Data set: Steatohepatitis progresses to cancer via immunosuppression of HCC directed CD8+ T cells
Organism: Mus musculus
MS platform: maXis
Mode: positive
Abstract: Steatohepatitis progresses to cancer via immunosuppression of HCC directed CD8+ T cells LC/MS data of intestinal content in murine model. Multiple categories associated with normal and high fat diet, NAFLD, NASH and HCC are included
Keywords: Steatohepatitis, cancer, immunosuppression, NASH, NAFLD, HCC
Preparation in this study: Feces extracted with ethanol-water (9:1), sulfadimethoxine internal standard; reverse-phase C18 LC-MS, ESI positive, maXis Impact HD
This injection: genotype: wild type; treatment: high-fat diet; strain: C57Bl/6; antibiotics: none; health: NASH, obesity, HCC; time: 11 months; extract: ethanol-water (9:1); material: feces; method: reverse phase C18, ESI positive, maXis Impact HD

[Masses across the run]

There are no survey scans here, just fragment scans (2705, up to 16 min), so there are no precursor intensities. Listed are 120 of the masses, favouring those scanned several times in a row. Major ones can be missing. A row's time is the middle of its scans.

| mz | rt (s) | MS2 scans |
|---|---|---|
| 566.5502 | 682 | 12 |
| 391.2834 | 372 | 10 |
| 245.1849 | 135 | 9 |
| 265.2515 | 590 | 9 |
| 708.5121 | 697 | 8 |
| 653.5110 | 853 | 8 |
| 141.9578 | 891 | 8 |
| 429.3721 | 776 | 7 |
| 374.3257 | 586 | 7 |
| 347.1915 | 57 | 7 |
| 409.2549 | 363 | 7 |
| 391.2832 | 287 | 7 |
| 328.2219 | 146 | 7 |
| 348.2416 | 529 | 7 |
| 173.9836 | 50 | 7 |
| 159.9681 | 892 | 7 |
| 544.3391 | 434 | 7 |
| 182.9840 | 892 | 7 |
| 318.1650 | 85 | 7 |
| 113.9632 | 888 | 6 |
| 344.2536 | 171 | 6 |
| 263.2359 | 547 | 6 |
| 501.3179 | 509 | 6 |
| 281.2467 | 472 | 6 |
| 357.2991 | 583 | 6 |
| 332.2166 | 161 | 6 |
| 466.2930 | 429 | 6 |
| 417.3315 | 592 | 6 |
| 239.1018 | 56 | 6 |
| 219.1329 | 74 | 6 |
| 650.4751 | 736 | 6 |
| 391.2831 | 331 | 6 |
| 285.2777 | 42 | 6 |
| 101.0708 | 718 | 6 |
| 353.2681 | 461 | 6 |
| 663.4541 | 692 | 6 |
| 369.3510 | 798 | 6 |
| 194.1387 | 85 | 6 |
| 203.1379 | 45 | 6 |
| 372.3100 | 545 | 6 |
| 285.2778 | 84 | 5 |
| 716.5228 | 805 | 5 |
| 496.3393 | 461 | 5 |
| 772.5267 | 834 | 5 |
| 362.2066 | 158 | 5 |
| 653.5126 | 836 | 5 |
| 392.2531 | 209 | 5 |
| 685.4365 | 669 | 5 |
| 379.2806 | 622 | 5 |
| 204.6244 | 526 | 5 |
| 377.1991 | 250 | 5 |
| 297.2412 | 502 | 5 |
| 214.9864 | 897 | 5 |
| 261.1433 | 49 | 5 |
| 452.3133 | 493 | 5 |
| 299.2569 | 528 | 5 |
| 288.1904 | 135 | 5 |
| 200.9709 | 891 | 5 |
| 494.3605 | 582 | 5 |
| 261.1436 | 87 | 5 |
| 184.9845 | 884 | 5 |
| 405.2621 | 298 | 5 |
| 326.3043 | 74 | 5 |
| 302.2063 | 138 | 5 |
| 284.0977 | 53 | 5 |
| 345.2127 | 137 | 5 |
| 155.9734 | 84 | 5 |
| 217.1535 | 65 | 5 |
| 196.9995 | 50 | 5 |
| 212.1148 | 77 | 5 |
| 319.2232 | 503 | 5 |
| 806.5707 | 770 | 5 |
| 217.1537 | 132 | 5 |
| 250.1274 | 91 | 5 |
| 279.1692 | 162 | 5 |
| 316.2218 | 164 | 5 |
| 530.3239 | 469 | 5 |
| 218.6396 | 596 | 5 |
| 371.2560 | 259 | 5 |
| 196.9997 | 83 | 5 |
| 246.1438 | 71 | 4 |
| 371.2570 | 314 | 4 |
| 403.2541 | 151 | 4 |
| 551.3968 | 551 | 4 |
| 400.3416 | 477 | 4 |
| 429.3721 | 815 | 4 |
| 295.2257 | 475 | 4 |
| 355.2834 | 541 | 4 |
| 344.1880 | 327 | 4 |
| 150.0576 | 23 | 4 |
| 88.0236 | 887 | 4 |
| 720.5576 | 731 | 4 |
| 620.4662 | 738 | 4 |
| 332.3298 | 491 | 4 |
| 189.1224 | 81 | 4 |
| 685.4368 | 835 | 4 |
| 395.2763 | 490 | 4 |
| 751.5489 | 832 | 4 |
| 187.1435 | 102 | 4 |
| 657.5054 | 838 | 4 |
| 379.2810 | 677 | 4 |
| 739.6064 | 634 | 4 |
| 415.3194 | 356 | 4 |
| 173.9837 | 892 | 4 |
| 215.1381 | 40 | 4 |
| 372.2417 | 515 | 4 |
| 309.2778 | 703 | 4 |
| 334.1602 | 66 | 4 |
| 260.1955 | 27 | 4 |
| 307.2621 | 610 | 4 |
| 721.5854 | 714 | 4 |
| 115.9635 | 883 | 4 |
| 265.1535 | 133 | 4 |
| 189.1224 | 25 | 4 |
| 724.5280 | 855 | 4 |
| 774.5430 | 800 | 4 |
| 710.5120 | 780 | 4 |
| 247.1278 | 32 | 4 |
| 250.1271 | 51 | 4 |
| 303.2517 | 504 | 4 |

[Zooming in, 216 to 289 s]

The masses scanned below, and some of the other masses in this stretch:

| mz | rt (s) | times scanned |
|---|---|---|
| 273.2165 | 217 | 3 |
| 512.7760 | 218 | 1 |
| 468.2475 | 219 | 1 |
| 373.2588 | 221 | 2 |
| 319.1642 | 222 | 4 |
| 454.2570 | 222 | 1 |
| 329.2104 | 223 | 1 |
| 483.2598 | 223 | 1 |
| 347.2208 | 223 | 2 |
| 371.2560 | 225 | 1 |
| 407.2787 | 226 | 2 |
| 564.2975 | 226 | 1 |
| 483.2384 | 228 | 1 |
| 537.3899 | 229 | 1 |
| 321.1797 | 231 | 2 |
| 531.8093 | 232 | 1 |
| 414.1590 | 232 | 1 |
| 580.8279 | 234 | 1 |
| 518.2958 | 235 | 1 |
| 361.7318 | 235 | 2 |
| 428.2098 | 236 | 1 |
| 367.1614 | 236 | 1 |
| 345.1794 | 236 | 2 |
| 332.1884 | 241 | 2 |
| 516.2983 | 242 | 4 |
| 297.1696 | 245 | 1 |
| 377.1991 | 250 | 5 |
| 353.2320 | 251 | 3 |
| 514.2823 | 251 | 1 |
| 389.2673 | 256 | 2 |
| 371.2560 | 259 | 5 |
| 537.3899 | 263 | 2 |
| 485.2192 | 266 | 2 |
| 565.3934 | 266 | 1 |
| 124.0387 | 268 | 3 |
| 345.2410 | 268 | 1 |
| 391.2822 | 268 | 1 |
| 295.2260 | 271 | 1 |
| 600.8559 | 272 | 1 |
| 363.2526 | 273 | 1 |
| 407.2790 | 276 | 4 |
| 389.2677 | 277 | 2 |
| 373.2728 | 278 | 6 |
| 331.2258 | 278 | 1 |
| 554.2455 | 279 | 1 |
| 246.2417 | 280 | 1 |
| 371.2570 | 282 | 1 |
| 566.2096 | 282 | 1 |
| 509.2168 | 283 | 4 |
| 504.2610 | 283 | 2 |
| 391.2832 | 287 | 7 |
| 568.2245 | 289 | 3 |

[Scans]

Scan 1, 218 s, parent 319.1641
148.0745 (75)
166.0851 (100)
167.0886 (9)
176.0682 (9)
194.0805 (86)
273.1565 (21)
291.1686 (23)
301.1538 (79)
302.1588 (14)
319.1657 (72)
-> C17H23N2O4+; most likely C17H22N2O4 as [M+H]+. No structure assigned. Confidence 0.94.
Peak assignments: m/z 148.0745 C9H10NO+ (C8H13NO3 lost); m/z 166.0851 C9H12NO2+ (C8H11NO2 lost); m/z 194.0805 C10H12NO3+ (C7H11NO lost); m/z 291.1686 C16H23N2O3+ (CO lost); m/z 301.1538 C17H21N2O3+ (H2O lost); m/z 319.1657 C17H23N2O4+ (precursor)

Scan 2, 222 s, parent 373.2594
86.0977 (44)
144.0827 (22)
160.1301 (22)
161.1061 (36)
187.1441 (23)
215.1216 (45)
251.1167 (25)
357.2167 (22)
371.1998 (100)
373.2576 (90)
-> Ion formula C21H33N4O2+; adduct and structure open. This scan alone may not settle the call. Some main peaks are unassigned, so the spectrum may be mixed.

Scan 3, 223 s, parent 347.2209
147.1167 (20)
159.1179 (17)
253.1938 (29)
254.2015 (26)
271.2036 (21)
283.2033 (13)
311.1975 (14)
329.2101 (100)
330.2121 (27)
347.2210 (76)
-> Ion formula C21H31O4+; adduct and structure open. Confidence 1.00.
Peak assignments: m/z 147.1167 C11H15+; m/z 253.1938 C19H25+ (C2H6O4 lost); m/z 254.2015 C19H26+•; m/z 271.2036 C19H27O+ (C2H4O3 lost); m/z 283.2033 C20H27O+ (CH2O2 + H2O lost); m/z 311.1975 C21H27O2+ (2 H2O lost); m/z 329.2101 C21H29O3+ (H2O lost); m/z 347.2210 C21H31O4+ (precursor)

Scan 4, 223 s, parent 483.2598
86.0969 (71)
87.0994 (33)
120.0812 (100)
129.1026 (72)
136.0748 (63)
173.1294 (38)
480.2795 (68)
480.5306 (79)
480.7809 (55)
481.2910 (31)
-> By mass alone: 129.1026 C6H13N2O+, 120.0812 C8H10N+, 86.0969 C5H12N+. Commonly read as 120.0812 (phenylalanine immonium), 86.0969 (leucine or isoleucine immonium), though other structures fit.

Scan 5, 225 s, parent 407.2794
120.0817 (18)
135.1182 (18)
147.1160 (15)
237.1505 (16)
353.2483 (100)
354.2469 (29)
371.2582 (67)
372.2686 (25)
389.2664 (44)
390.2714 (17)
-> Mass differences fit 2 H2O to 371.2582, 3 H2O to 353.2483. By mass alone: 147.1160 C11H15+.

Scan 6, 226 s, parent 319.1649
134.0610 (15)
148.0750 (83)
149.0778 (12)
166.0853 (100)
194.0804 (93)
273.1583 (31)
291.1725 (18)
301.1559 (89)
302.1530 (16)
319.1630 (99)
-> C17H23N2O4+; most likely C17H22N2O4 as [M+H]+. No structure assigned. Confidence 0.95.
Peak assignments: m/z 148.0750 C9H10NO+ (C8H13NO3 lost); m/z 166.0853 C9H12NO2+ (C8H11NO2 lost); m/z 194.0804 C10H12NO3+ (C7H11NO lost); m/z 273.1583 C16H21N2O2+ (CH2O2 lost); m/z 301.1559 C17H21N2O3+ (H2O lost); m/z 319.1630 C17H23N2O4+ (precursor)

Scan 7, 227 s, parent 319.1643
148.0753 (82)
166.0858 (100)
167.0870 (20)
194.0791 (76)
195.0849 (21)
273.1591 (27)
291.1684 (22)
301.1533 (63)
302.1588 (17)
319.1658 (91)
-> C17H23N2O4+; most likely C17H22N2O4 as [M+H]+. No structure assigned. Confidence 0.94.
Peak assignments: m/z 148.0753 C9H10NO+ (C8H13NO3 lost); m/z 166.0858 C9H12NO2+ (C8H11NO2 lost); m/z 273.1591 C16H21N2O2+ (CH2O2 lost); m/z 291.1684 C16H23N2O3+ (CO lost); m/z 301.1533 C17H21N2O3+ (H2O lost); m/z 319.1658 C17H23N2O4+ (precursor)

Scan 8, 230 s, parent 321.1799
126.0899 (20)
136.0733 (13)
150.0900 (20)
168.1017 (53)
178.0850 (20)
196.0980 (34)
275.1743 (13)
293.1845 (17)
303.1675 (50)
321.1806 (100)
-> C17H25N2O4+; most likely C17H24N2O4 as [M+H]+. No structure assigned. Confidence 0.88.
Peak assignments: m/z 126.0899 C7H12NO+ (C10H13NO3 lost); m/z 150.0900 C9H12NO+ (C8H13NO3 lost); m/z 168.1017 C9H14NO2+ (C8H11NO2 lost); m/z 178.0850 C10H12NO2+ (C7H13NO2 lost); m/z 275.1743 C16H23N2O2+ (CH2O2 lost); m/z 293.1845 C16H25N2O3+ (CO lost); m/z 303.1675 C17H23N2O3+ (H2O lost); m/z 321.1806 C17H25N2O4+ (precursor)

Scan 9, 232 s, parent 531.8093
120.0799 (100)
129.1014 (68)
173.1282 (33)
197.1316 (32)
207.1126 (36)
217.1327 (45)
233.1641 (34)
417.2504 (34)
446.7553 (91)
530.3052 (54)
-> By mass alone: 120.0799 C8H10N+. Commonly read as 120.0799 (phenylalanine immonium), though other structures fit.

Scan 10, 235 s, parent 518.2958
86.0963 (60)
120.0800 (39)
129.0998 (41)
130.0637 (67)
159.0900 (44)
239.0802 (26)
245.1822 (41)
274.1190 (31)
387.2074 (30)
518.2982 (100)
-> By mass alone: 120.0800 C8H10N+, 86.0963 C5H12N+. Commonly read as 120.0800 (phenylalanine immonium), 86.0963 (leucine or isoleucine immonium), though other structures fit.

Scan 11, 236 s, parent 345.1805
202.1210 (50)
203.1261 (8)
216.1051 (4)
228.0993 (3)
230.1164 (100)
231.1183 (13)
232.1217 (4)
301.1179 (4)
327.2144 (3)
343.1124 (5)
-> C19H25N2O4+; most likely C19H24N2O4 as [M+H]+. No structure assigned. Confidence 0.71.
Chance of each structure for C19H24N2O4 [M+H]+: 0.16 CC(C)C(NC(=O)C=Cc1ccccc1)C(=O)N1CCCC1C(=O)O; 0.07 O=C(O)C1CCCN1C(=O)C1CCCN1C(=O)CCc1ccccc1 (in silico); 0.77 none of these
Peak assignments: m/z 202.1210 C13H16NO+ (C6H9NO3 lost); m/z 230.1164 C14H16NO2+ (C5H9NO2 lost); m/z 301.1179 C16H17N2O4+ (C3H8 lost)

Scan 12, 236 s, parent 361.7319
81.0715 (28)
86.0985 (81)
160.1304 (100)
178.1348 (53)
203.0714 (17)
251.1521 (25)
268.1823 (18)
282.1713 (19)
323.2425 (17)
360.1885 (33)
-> No confident match or formula.

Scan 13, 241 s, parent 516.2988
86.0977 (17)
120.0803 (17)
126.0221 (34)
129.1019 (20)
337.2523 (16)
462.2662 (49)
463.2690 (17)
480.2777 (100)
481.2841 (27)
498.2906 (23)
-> [M+H]+ of C26H45NO7S; best candidate, uncertain: taurohyocholic acid, CC(CCC(=O)NCCS(=O)(=O)O)C1CCC2C3C(O)C(O)C4CC(O)CCC4(C)C3CCC12C. Confidence 0.52.
Chance of each structure for C26H45NO7S [M+H]+: 0.52 taurohyocholic acid, CC(CCC(=O)NCCS(=O)(=O)O)C1CCC2C3C(O)C(O)C4CC(O)CCC4(C)C3CCC12C; 0.07 CC(CCC(=O)NCCS(=O)(=O)O)C1CCC2C3CC(O)C4CC(O)CCC4(C)C3CC(O)C12C; 0.05 CC(CCC(=O)NCCS(=O)(=O)O)C1CCC2C3(O)CCC4CC(O)CCC4(C)C3CC(O)C12C; 0.36 none of these
Peak assignments: m/z 120.0803 C8H10N+; m/z 126.0221 C2H8NO3S+; m/z 337.2523 C24H33O+; m/z 462.2662 C26H40NO4S+ (3 H2O lost); m/z 480.2777 C26H42NO5S+ (2 H2O lost); m/z 481.2841 C26H43NO5S+•; m/z 498.2906 C26H44NO6S+ (H2O lost)

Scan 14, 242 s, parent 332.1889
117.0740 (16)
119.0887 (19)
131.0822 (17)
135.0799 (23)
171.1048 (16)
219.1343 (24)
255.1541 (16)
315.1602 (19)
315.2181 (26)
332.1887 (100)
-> Tentative composition C16H30NO4S+. This scan alone may not settle the call.

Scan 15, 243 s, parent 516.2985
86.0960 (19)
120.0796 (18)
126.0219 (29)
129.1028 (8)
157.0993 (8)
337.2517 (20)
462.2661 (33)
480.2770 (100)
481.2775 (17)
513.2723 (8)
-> Likely taurohyocholic acid, CC(CCC(=O)NCCS(=O)(=O)O)C1CCC2C3C(O)C(O)C4CC(O)CCC4(C)C3CCC12C or a close isomer (C26H45NO7S, [M+H]+). Confidence 0.73. Class: Steroids and steroid derivatives.
Chance of each structure for C26H45NO7S [M+H]+: 0.32 taurohyocholic acid, CC(CCC(=O)NCCS(=O)(=O)O)C1CCC2C3C(O)C(O)C4CC(O)CCC4(C)C3CCC12C; 0.10 CC(CCC(=O)NCCS(=O)(=O)O)C1CCC2C3(O)CCC4CC(O)CCC4(C)C3CC(O)C12C; 0.04 CC(CCC(=O)NCCS(=O)(=O)O)C1CCC2C3C(O)CC4CC(O)CCC4(C)C3(O)CCC12C; 0.04 CC(CCC(=O)NCCS(=O)(=O)O)C1CCC2(O)C3C(O)CC4CC(O)CCC4(C)C3CCC12C; 0.50 none of these
Peak assignments: m/z 86.0960 C5H12N+; m/z 120.0796 C8H10N+; m/z 126.0219 C2H8NO3S+; m/z 337.2517 C24H33O+; m/z 462.2661 C26H40NO4S+ (3 H2O lost); m/z 480.2770 C26H42NO5S+ (2 H2O lost)

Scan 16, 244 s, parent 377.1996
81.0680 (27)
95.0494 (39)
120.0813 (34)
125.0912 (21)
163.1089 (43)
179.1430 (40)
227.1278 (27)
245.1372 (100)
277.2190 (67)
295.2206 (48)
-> By mass alone: 120.0813 C8H10N+, 95.0494 C6H7O+. Commonly read as 120.0813 (phenylalanine immonium), though other structures fit.

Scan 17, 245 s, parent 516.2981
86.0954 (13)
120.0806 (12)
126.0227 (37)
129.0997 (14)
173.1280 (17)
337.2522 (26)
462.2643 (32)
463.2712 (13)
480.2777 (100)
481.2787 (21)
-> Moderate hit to taurohyocholic acid, CC(CCC(=O)NCCS(=O)(=O)O)C1CCC2C3C(O)C(O)C4CC(O)CCC4(C)C3CCC12C; C26H45NO7S as [M+H]+. The formula is firmer than the structure.
Peak assignments: m/z 126.0227 C2H8NO3S+; m/z 337.2522 C24H33O+; m/z 462.2643 C26H40NO4S+ (3 H2O lost); m/z 463.2712 C23H43O7S+ (C3H3N lost); m/z 480.2777 C26H42NO5S+ (2 H2O lost)

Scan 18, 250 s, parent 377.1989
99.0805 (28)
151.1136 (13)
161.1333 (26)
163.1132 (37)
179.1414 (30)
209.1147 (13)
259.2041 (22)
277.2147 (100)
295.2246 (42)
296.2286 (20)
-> No confident match or formula.

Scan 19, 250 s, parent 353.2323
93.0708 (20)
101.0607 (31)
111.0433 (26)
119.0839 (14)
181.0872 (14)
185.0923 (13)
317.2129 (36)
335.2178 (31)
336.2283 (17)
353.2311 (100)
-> Ion formula C20H33O5+; adduct and structure open. This scan alone may not settle the call.

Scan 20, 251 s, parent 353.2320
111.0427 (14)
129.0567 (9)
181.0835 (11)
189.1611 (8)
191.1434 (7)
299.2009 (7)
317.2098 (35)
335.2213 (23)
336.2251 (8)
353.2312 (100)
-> C20H33O5+; most likely C20H32O5 as [M+H]+. No structure assigned. Confidence 0.73.
Chance of each structure: 0.17 PGI2, CCCCCC(O)C=CC1C(O)CC2OC(=CCCCC(=O)O)CC21 as [M+H]+; 0.10 6-keto-PGF1a, CCCCCC(O)C=CC1C(O)CC(O)C1CC(=O)CCCCC(=O)O as [M+H-H2O]+; 0.73 none of these
Peak assignments: m/z 111.0427 C6H7O2+; m/z 191.1434 C13H19O+ (C7H14O4 lost); m/z 299.2009 C20H27O2+ (3 H2O lost); m/z 317.2098 C20H29O3+ (2 H2O lost); m/z 335.2213 C20H31O4+ (H2O lost); m/z 353.2312 C20H33O5+ (precursor)

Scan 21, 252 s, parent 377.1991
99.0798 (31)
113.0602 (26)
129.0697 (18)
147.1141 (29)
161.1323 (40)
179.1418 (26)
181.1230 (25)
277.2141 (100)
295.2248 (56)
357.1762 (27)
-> By mass alone: 161.1323 C12H17+, 129.0697 C10H9+, 113.0602 C6H9O2+.

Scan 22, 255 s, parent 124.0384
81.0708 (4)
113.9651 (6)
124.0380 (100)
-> Ion formula C6H6NO2+; adduct and structure open. This scan alone may not settle the call.

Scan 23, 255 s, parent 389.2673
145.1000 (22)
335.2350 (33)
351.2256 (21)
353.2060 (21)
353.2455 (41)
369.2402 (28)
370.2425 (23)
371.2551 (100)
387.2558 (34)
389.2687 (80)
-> Ion formula C24H37O4+; adduct and structure open.

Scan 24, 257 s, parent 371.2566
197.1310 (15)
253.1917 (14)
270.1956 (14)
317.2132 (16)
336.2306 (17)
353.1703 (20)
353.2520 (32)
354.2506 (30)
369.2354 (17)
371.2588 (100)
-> Ion formula C24H35O3+; adduct and structure open. This scan alone may not settle the call.

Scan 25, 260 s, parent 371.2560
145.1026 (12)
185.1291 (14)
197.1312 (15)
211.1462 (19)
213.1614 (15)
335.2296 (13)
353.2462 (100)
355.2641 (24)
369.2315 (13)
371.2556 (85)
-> Ion formula C24H35O3+; adduct and structure open. Possibly formed in the source. Confidence 0.99.
Peak assignments: m/z 197.1312 C15H17+ (C9H18O3 lost); m/z 211.1462 C16H19+ (C8H16O3 lost); m/z 353.2462 C24H33O2+ (H2O lost); m/z 371.2556 C24H35O3+ (precursor)

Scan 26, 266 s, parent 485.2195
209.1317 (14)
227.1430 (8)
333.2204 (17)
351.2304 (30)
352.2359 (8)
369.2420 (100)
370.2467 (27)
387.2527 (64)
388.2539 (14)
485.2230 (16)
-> Ion formula C24H37O8S+; adduct and structure open. Confidence 0.99.
Peak assignments: m/z 209.1317 C16H17+; m/z 227.1430 C16H19O+; m/z 369.2420 C21H37O3S+ (C3O5 lost); m/z 387.2527 C24H35O4+ (H2O4S lost); m/z 485.2230 C24H37O8S+ (precursor)

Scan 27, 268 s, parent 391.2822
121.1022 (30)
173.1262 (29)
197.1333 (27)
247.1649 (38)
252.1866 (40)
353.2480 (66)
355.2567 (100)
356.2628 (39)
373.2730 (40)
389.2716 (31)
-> Ion formula C24H39O4+; adduct and structure open.

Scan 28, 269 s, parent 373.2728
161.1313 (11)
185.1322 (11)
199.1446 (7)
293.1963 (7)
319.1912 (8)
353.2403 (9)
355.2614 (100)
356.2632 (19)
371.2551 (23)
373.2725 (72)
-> Ion formula C24H37O3+; adduct and structure open. Confidence 0.97. Class: Steroids and steroid derivatives.
Peak assignments: m/z 161.1313 C12H17+; m/z 185.1322 C14H17+ (C10H20O3 lost); m/z 355.2614 C24H35O2+ (H2O lost); m/z 373.2725 C24H37O3+ (precursor)

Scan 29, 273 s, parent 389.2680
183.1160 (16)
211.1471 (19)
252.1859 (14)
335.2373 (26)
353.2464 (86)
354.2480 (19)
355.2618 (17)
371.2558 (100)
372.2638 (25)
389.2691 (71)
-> Ion formula C24H37O4+; adduct and structure open. Confidence 0.99.
Peak assignments: m/z 183.1160 C14H15+; m/z 211.1471 C16H19+ (C8H18O4 lost); m/z 252.1859 C19H24+•; m/z 335.2373 C24H31O+ (3 H2O lost); m/z 353.2464 C24H33O2+ (2 H2O lost); m/z 371.2558 C24H35O3+ (H2O lost); m/z 372.2638 C24H36O3+•; m/z 389.2691 C24H37O4+ (precursor)

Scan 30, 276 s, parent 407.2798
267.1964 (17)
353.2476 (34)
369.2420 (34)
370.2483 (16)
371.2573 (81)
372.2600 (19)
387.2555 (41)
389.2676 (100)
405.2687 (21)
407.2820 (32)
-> C24H39O5+; most likely C24H38O5 as [M+H]+. No structure assigned. Confidence 0.99.
Chance of each structure for C24H38O5 [M+H]+: 0.22 3-alpha-7-beta-12-keto, CC(CCC(=O)O)C1CCC2C3C(O)CC4CC(O)CCC4(C)C3CC(=O)C12C; 0.09 CC(CCC(=O)O)C1CCC2C3C(=O)C(O)C4CC(O)CCC4(C)C3CCC12C; 0.07 2beta,3beta-Dihydroxy-6-oxo-5alpha-cholan-24-oic Acid, CC(CCC(=O)O)C1CCC2C3CC(=O)C4CC(O)C(O)CC4(C)C3CCC12C; 0.07 3alpha,12beta-Dihydroxy-11-oxo-5beta-cholan-24-oic Acid, CC(CCC(=O)O)C1CCC2C3CCC4CC(O)CCC4(C)C3C(=O)C(O)C12C; 0.05 CC(CCC(=O)O)C1CCC2C(CC=O)C(C3(C)CCC(O)CC3=O)CCC12C; 0.50 none of these
Peak assignments: m/z 267.1964 C16H27O3+ (C8H12O2 lost); m/z 353.2476 C24H33O2+ (3 H2O lost); m/z 371.2573 C24H35O3+ (2 H2O lost); m/z 389.2676 C24H37O4+ (H2O lost); m/z 407.2820 C24H39O5+ (precursor)

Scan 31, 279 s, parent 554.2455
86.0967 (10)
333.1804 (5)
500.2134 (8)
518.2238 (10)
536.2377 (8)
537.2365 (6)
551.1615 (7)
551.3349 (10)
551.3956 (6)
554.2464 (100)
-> Mass differences fit H2O to 536.2377, 2 H2O to 518.2238, 3 H2O to 500.2134. By mass alone: 86.0967 C5H12N+. Commonly read as 86.0967 (leucine or isoleucine immonium), though other structures fit.

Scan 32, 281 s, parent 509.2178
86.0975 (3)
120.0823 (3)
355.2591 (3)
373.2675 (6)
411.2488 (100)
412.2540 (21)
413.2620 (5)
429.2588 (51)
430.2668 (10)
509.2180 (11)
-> C24H38NaO8S+; most likely C24H38O8S as [M+Na]+. No structure assigned. Confidence 0.96.
Chance of each structure for C24H38O8S [M+Na]+: 0.13 CC(CCC(=O)O)C1CCC2C3C(O)CC4CC(OS(=O)(=O)O)CCC4(C)C3CC(=O)C12C (in silico); 0.13 CC(CCC(=O)O)C1CCC2C3C(OS(=O)(=O)O)CC4CC(=O)CCC4(C)C3CC(O)C12C; 0.03 CC(CCC(=O)O)C1CCC2C3C(=O)CC4CC(O)CCC4(C)C3CC(OS(=O)(=O)O)C12C (in silico); 0.71 none of these
Peak assignments: m/z 373.2675 C22H38NaO3+ (C2O5S lost); m/z 411.2488 C24H36NaO4+ (H2O4S lost); m/z 413.2620 C24H38NaO4+ (O4S lost); m/z 429.2588 C24H38NaO5+ (SO3 lost); m/z 509.2180 C24H38NaO8S+ (precursor)

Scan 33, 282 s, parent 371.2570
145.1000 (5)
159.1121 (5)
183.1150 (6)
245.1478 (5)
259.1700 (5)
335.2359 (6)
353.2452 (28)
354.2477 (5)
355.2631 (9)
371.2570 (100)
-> Ion formula C24H35O3+; adduct and structure open. Confidence 0.99. Class: Steroids and steroid derivatives. Possibly formed in the source.
Peak assignments: m/z 145.1000 C11H13+; m/z 183.1150 C14H15+ (C10H20O3 lost); m/z 259.1700 C17H23O2+ (C7H12O lost); m/z 335.2359 C24H31O+ (2 H2O lost); m/z 353.2452 C24H33O2+ (H2O lost); m/z 371.2570 C24H35O3+ (precursor)

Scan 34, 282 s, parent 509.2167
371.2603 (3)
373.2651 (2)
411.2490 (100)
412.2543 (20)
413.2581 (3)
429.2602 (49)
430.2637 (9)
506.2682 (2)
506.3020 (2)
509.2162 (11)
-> C24H38NaO8S+; most likely C24H38O8S as [M+Na]+. No structure assigned. Confidence 0.98. Class: Steroids and steroid derivatives.
Chance of each structure for C24H38O8S [M+Na]+: 0.13 CC(CCC(=O)O)C1CCC2C3C(O)CC4CC(OS(=O)(=O)O)CCC4(C)C3CC(=O)C12C (in silico); 0.13 CC(CCC(=O)O)C1CCC2C3C(OS(=O)(=O)O)CC4CC(=O)CCC4(C)C3CC(O)C12C; 0.03 CC(CCC(=O)O)C1CCC2C3C(=O)CC4CC(O)CCC4(C)C3CC(OS(=O)(=O)O)C12C (in silico); 0.71 none of these
Peak assignments: m/z 411.2490 C24H36NaO4+ (H2O4S lost); m/z 429.2602 C24H38NaO5+ (SO3 lost); m/z 509.2162 C24H38NaO8S+ (precursor)

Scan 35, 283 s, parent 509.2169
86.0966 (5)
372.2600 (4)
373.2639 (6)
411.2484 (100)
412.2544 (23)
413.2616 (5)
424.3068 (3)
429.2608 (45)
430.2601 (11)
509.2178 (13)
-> C24H38NaO8S+; most likely C24H38O8S as [M+Na]+. No structure assigned. Confidence 0.96.
Chance of each structure for C24H38O8S [M+Na]+: 0.13 CC(CCC(=O)O)C1CCC2C3C(O)CC4CC(OS(=O)(=O)O)CCC4(C)C3CC(=O)C12C (in silico); 0.13 CC(CCC(=O)O)C1CCC2C3C(OS(=O)(=O)O)CC4CC(=O)CCC4(C)C3CC(O)C12C; 0.03 CC(CCC(=O)O)C1CCC2C3C(=O)CC4CC(O)CCC4(C)C3CC(OS(=O)(=O)O)C12C (in silico); 0.71 none of these
Peak assignments: m/z 411.2484 C24H36NaO4+ (H2O4S lost); m/z 429.2608 C24H38NaO5+ (SO3 lost); m/z 509.2178 C24H38NaO8S+ (precursor)

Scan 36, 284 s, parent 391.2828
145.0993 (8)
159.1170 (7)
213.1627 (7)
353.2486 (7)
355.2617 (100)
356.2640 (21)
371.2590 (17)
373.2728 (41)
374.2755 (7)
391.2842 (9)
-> Ion formula C24H39O4+; adduct and structure open. Confidence 1.00. Class: Steroids and steroid derivatives.
Peak assignments: m/z 159.1170 C12H15+; m/z 213.1627 C16H21+ (C8H18O4 lost); m/z 355.2617 C24H35O2+ (2 H2O lost); m/z 373.2728 C24H37O3+ (H2O lost); m/z 391.2842 C24H39O4+ (precursor)

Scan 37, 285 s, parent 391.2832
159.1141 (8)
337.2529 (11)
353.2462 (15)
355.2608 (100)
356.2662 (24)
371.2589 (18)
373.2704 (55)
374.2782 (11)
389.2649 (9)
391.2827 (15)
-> Ion formula C24H39O4+; adduct and structure open. Confidence 1.00.
Peak assignments: m/z 337.2529 C24H33O+ (3 H2O lost); m/z 355.2608 C24H35O2+ (2 H2O lost); m/z 373.2704 C24H37O3+ (H2O lost); m/z 374.2782 C24H38O3+•; m/z 391.2827 C24H39O4+ (precursor)

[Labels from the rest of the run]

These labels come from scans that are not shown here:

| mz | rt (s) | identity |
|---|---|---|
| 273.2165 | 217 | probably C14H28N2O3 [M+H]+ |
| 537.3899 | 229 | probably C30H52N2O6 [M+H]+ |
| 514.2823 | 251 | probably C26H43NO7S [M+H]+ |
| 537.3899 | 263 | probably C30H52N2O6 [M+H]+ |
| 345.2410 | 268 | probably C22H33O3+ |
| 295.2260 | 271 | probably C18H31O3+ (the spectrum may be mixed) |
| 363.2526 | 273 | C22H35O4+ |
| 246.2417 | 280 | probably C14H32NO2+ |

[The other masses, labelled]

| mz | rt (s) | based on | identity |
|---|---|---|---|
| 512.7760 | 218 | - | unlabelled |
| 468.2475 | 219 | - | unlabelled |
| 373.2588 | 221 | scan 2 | probably C21H33N4O2+ (the spectrum may be mixed) |
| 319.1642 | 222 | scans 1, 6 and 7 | probably C17H22N2O4 [M+H]+ |
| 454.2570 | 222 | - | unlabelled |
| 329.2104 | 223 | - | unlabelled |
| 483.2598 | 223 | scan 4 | unlabelled |
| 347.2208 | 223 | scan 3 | C21H31O4+ |
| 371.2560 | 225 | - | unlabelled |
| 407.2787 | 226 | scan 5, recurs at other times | unlabelled (perhaps background, or a peak's tail) |
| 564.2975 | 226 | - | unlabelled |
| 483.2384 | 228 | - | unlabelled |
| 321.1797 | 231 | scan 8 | probably C17H24N2O4 [M+H]+ |
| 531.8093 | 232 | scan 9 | unlabelled |
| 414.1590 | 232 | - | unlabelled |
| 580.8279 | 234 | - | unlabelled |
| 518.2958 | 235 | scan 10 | unlabelled |
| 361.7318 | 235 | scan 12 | unlabelled |
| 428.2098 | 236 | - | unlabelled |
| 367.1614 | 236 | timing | probably [M+Na]+ of the molecule that gives 345.1794 (C19H24N2O4) |
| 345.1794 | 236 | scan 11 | probably C19H24N2O4 [M+H]+ |
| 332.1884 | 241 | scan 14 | tentatively C16H30NO4S+ |
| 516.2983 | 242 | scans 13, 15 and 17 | likely taurohyocholic acid or an isomer, C26H45NO7S [M+H]+ |
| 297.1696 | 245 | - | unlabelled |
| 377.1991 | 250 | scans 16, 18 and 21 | unlabelled |
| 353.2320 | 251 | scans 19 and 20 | probably C20H32O5 [M+H]+ |
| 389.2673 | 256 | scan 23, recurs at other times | probably C24H37O4+ (perhaps background, or a peak's tail) |
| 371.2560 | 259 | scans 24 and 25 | probably C24H35O3+ |
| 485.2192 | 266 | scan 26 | C24H37O8S+ |
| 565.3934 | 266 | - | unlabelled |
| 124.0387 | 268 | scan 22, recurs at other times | probably C6H6NO2+ (perhaps background, or a peak's tail) |
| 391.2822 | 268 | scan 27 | probably C24H39O4+ |
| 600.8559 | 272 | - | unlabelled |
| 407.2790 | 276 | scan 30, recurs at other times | probably C24H38O5 [M+H]+ (perhaps background, or a peak's tail) |
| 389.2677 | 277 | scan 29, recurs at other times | C24H37O4+ (perhaps background, or a peak's tail) |
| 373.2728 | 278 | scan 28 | C24H37O3+ |
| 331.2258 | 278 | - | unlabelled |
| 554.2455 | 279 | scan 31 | unlabelled |
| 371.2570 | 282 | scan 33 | C24H35O3+ |
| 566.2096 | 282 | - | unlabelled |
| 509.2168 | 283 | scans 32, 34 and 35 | probably C24H38O8S [M+Na]+ |
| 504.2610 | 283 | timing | probably [M+NH4]+ of the molecule that gives 509.2168 (C24H38O8S) |
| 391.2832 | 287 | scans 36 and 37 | C24H39O4+ |
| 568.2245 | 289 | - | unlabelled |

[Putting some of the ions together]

- At 236 s, 2 masses probably come from one molecule, C19H24N2O4: 345.1794 [M+H]+ and 367.1614 [M+Na]+.
- At 283 s, 2 masses probably come from one molecule, C24H38O8S: 509.2168 [M+Na]+ and 504.2610 [M+NH4]+.